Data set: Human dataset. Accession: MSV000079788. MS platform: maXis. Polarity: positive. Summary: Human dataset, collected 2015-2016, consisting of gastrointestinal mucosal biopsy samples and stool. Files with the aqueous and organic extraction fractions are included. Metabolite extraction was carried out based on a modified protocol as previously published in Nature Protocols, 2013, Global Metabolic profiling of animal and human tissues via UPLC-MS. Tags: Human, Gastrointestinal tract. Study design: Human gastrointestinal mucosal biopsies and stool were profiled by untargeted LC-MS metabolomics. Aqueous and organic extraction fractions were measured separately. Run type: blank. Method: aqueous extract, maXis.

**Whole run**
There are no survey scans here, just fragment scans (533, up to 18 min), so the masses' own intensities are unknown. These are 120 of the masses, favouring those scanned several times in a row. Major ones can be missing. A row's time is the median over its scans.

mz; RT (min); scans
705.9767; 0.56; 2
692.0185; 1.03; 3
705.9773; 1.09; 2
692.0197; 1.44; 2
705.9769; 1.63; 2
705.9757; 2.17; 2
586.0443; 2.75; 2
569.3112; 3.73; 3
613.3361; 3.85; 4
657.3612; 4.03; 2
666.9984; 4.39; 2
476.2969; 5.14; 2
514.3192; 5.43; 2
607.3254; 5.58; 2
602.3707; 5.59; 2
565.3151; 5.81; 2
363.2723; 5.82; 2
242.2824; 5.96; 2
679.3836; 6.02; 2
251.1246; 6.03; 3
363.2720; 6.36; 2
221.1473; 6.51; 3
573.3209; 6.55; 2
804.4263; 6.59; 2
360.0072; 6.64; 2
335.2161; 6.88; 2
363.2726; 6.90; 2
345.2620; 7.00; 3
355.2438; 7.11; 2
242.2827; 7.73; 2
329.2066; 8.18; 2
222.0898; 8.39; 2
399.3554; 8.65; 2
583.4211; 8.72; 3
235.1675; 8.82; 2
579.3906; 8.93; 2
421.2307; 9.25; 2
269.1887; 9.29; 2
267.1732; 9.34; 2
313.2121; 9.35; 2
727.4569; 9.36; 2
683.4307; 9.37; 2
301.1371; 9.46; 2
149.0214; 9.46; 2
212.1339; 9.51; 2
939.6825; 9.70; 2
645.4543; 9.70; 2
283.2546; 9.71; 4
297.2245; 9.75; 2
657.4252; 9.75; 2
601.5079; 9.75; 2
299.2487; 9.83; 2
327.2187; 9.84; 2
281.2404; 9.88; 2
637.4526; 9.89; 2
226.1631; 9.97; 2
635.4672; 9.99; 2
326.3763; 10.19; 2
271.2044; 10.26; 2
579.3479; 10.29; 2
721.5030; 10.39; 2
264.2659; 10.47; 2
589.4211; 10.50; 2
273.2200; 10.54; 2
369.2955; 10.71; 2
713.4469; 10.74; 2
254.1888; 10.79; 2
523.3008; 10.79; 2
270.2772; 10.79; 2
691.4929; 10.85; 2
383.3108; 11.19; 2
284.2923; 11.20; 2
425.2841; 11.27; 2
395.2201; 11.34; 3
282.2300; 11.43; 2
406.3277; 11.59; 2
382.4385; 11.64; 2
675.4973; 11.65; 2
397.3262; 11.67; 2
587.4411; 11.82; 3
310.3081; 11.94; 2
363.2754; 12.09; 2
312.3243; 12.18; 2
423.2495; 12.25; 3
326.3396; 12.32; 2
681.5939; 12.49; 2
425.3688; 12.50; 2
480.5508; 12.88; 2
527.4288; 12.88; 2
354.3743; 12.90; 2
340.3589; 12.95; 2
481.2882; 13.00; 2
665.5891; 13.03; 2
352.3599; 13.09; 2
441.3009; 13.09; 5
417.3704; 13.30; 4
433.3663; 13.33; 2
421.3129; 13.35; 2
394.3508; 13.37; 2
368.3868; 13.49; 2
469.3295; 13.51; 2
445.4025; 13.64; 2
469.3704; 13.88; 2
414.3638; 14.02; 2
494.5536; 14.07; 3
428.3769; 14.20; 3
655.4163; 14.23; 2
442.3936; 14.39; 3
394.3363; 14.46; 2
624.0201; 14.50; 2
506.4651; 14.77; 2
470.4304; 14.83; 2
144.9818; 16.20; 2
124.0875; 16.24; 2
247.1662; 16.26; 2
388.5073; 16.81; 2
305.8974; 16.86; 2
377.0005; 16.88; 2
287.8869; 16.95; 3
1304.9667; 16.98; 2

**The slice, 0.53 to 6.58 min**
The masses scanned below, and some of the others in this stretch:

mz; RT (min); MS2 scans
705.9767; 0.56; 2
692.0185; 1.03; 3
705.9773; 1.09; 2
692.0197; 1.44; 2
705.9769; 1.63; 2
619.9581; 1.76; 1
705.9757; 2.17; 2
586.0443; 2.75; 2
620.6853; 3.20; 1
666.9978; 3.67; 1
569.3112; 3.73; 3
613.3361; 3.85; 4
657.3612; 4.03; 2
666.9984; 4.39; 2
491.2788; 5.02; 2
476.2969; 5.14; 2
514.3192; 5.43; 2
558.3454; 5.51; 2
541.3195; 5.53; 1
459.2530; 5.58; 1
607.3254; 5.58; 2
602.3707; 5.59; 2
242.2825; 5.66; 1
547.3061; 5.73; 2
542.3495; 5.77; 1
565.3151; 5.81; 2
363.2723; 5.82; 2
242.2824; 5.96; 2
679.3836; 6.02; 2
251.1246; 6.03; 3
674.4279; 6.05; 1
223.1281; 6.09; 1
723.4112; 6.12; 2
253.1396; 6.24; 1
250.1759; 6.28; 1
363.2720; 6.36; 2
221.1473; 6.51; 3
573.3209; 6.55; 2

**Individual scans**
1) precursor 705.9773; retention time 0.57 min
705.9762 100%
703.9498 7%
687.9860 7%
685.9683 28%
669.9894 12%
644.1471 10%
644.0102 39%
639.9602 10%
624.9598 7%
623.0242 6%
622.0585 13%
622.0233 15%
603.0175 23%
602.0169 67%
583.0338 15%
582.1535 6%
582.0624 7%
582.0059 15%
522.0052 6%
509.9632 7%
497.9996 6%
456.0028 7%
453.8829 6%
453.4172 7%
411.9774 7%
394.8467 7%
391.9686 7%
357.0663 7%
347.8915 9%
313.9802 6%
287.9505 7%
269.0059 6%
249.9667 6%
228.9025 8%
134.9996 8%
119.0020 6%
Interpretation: C19H22FKNO20S2+ fits the precursor's mass; [M+K]+ of C19H22FNO20S2. Structure not assigned.
Peak formulas, by exact mass:
  m/z 134.9996 C6H5FK+
  m/z 583.0338 C18H21FKO18+
  m/z 602.0169 C17H22FKNO17S+
  m/z 622.0233 C19H21KNO20+ loss of HFS2
  m/z 685.9683 C19H21KNO20S2+ loss of HF
  m/z 705.9762 C19H22FKNO20S2+ (precursor)

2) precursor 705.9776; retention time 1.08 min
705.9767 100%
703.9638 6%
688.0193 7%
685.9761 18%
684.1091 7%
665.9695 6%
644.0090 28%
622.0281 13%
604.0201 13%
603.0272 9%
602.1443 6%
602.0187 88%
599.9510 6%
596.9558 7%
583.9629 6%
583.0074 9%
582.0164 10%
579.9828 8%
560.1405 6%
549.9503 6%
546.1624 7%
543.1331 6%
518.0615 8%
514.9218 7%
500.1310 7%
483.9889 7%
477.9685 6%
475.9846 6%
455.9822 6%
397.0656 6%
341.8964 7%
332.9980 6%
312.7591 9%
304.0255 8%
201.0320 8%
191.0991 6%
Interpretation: Best formula C19H22FNO20S2 as [M+K]+; not identified further.
Peak formulas, by exact mass:
  m/z 583.0074 C16H20FO18S2+
  m/z 602.0187 C17H22FKNO17S+
  m/z 622.0281 C19H21KNO20+ loss of HFS2
  m/z 685.9761 C19H21KNO20S2+ loss of HF
  m/z 705.9767 C19H22FKNO20S2+ (precursor)

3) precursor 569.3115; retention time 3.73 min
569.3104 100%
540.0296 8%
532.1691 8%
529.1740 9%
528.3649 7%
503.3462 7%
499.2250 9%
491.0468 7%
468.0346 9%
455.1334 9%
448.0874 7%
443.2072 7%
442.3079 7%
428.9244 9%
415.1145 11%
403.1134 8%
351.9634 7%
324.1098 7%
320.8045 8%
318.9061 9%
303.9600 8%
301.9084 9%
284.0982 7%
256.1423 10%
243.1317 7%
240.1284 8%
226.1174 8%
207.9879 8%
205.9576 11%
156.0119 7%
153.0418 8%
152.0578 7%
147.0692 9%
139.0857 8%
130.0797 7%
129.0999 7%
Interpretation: Ion formula probably C24H50NaO13+. Another ion of the same compound would help confirm this.

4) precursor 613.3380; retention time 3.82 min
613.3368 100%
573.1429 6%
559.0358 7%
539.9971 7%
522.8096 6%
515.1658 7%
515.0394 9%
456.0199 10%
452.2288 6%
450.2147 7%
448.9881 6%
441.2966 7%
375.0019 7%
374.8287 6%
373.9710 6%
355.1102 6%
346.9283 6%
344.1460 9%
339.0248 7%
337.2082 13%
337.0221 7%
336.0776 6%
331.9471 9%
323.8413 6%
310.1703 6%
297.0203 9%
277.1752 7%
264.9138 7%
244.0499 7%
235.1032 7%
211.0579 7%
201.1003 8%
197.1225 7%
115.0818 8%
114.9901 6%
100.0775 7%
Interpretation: Ion formula probably C26H54NaO14+. Another ion of the same compound would help confirm this.

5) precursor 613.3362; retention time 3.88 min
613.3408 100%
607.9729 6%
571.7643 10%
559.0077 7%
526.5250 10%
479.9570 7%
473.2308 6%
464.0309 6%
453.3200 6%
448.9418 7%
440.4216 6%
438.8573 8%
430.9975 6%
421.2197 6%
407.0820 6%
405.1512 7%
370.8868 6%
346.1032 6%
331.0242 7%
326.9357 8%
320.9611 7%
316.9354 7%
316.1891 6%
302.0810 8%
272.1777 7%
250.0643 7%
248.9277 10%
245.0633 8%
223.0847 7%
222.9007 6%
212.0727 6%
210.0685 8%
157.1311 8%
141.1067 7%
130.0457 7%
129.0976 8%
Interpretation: Ion formula probably C26H54NaO14+. Another ion of the same compound would help confirm this.

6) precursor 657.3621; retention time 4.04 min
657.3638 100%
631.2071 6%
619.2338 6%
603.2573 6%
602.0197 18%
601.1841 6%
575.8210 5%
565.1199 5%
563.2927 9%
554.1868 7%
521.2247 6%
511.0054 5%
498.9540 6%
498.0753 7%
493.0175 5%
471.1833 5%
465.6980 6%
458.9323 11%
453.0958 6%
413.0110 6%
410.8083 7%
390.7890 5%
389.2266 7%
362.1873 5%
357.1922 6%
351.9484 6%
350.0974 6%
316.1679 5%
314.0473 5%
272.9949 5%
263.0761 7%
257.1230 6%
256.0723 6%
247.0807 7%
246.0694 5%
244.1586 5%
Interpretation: Ion formula probably C28H58NaO15+. Another ion of the same compound would help confirm this.

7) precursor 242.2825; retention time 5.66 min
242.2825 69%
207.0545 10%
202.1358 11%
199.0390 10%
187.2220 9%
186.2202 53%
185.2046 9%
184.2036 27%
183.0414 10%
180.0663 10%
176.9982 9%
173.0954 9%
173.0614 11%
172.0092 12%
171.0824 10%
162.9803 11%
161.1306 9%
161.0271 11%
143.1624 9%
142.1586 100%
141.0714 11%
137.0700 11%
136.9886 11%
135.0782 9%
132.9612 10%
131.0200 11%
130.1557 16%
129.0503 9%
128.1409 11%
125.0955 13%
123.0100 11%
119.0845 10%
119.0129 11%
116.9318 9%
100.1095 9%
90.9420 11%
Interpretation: [M]+ of C16H36N; best candidate, uncertain: Tetrabutylammonium, CCCC[N+](CCCC)(CCCC)CCCC.

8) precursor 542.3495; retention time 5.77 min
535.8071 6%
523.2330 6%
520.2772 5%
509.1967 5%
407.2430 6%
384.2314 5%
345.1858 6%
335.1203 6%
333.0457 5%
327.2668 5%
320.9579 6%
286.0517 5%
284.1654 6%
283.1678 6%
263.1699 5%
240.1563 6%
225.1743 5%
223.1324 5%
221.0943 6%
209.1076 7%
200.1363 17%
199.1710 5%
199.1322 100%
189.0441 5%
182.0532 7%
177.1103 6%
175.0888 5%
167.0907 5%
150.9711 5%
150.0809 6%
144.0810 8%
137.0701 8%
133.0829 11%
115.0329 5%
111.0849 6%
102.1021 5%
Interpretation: Fragments with one fitting formula: 144.0810 C10H10N+, 102.1021 C4H12N3+.

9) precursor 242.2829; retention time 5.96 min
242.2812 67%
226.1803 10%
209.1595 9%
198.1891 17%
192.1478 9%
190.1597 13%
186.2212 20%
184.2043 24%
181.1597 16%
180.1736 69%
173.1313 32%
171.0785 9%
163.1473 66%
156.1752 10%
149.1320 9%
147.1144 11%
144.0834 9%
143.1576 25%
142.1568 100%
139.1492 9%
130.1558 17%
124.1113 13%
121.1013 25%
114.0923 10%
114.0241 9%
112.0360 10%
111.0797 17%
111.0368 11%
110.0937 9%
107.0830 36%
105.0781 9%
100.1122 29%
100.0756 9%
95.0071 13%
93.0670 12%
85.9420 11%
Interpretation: Ion formula probably C16H36N+. Much of the strong signal is not assigned to this ion.

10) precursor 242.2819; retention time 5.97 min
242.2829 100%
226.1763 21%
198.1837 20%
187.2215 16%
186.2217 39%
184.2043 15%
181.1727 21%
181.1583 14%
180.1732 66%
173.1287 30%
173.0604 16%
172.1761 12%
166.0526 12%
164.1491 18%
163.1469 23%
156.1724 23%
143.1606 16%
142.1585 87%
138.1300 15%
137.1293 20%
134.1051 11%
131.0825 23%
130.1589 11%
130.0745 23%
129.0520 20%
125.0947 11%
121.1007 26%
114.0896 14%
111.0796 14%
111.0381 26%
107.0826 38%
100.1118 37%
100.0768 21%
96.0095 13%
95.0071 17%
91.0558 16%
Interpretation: Fragments with one fitting formula: 142.1585 C9H20N+, 100.1118 C6H14N+.

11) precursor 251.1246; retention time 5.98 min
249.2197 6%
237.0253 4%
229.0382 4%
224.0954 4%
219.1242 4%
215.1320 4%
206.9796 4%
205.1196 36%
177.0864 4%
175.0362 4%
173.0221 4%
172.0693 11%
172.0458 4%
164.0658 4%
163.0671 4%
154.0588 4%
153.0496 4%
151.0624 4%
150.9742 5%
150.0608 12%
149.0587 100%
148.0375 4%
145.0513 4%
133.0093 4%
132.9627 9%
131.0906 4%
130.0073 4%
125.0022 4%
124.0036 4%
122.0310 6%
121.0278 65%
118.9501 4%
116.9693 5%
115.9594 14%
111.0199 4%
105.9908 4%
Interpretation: Neutral losses: CH2O2 to 205.1196.

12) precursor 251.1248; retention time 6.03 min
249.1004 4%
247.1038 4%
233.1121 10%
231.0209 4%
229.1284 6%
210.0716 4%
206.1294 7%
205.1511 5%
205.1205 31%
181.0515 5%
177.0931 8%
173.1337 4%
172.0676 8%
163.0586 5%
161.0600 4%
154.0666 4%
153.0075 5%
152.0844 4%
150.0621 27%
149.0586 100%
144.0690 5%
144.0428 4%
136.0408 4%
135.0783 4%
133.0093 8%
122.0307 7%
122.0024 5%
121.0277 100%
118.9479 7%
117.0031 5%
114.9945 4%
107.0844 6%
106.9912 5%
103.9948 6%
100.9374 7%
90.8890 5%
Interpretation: Neutral losses: CH2O2 to 205.1205.

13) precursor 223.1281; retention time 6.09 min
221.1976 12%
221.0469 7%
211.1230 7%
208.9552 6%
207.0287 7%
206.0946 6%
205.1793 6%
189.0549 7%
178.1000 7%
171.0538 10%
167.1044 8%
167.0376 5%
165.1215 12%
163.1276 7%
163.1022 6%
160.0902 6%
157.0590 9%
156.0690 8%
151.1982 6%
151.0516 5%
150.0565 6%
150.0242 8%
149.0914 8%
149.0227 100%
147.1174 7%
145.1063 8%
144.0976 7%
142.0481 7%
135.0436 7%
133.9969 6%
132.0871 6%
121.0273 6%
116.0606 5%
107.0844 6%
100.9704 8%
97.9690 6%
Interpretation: Fragments with one fitting formula: 165.1215 C6H17N2O3+, 147.1174 C11H15+.

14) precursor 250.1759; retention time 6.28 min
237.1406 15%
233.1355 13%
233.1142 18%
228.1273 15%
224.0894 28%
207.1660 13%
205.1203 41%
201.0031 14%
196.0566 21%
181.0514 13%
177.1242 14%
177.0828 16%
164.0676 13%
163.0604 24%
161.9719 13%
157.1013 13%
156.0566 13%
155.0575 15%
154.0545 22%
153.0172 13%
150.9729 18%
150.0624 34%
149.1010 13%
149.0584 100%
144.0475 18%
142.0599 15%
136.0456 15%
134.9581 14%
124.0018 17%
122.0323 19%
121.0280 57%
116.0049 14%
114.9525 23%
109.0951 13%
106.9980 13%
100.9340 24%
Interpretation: Unassigned.

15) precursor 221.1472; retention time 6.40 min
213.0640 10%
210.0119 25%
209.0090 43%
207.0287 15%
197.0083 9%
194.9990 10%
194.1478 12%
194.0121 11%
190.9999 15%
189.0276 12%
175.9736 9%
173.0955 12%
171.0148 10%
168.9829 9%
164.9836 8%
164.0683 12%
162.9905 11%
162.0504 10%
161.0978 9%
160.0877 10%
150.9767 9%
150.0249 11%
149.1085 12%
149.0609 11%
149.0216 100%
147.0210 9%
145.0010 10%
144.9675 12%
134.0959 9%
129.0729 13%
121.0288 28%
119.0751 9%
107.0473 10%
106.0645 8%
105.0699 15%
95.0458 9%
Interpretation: Unassigned.

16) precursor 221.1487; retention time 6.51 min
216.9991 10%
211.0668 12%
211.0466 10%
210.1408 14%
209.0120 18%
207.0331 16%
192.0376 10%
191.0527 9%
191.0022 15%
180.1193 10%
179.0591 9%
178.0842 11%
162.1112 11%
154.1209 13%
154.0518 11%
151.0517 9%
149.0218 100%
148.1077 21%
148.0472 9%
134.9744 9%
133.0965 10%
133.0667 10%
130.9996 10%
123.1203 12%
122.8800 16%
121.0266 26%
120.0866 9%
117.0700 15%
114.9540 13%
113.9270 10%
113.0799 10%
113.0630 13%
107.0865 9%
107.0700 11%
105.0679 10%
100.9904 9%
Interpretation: Fragments with one fitting formula: 107.0700 C4H11O3+.

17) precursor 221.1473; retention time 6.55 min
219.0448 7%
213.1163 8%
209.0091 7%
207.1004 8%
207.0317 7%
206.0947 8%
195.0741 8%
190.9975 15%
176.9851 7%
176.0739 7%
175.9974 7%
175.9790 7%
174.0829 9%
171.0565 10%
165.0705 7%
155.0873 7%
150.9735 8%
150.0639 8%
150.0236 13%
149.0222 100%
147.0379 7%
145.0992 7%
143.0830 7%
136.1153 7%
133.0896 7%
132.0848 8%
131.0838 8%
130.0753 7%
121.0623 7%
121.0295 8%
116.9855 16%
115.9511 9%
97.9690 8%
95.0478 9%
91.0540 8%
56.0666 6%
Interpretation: No confident match or formula.

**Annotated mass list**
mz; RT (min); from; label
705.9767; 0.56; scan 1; probably C19H22FNO20S2 [M+K]+
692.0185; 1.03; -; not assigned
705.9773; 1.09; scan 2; probably C19H22FNO20S2 [M+K]+
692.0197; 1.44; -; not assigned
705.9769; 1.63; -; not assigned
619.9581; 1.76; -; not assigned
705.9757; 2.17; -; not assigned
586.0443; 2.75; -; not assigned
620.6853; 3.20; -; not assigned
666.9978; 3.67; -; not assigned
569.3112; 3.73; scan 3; tentatively C24H50NaO13+
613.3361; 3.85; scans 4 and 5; tentatively C26H54NaO14+
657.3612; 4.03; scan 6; tentatively C28H58NaO15+
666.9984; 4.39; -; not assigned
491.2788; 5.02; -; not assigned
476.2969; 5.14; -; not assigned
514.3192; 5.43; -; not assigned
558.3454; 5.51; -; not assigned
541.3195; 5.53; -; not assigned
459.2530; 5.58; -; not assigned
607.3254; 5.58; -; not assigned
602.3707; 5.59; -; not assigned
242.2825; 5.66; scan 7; tentatively Tetrabutylammonium, C16H36N [M]+, usually a lab contaminant
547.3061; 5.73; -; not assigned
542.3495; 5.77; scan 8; not assigned
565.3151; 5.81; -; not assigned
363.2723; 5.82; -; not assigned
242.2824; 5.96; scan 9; tentatively C16H36N+ (the spectrum may be mixed)
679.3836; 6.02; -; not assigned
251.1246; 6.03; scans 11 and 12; not assigned
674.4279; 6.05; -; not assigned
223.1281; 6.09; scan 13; not assigned
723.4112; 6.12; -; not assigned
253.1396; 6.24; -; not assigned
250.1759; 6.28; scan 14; not assigned
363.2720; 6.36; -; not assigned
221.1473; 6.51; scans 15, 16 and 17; not assigned
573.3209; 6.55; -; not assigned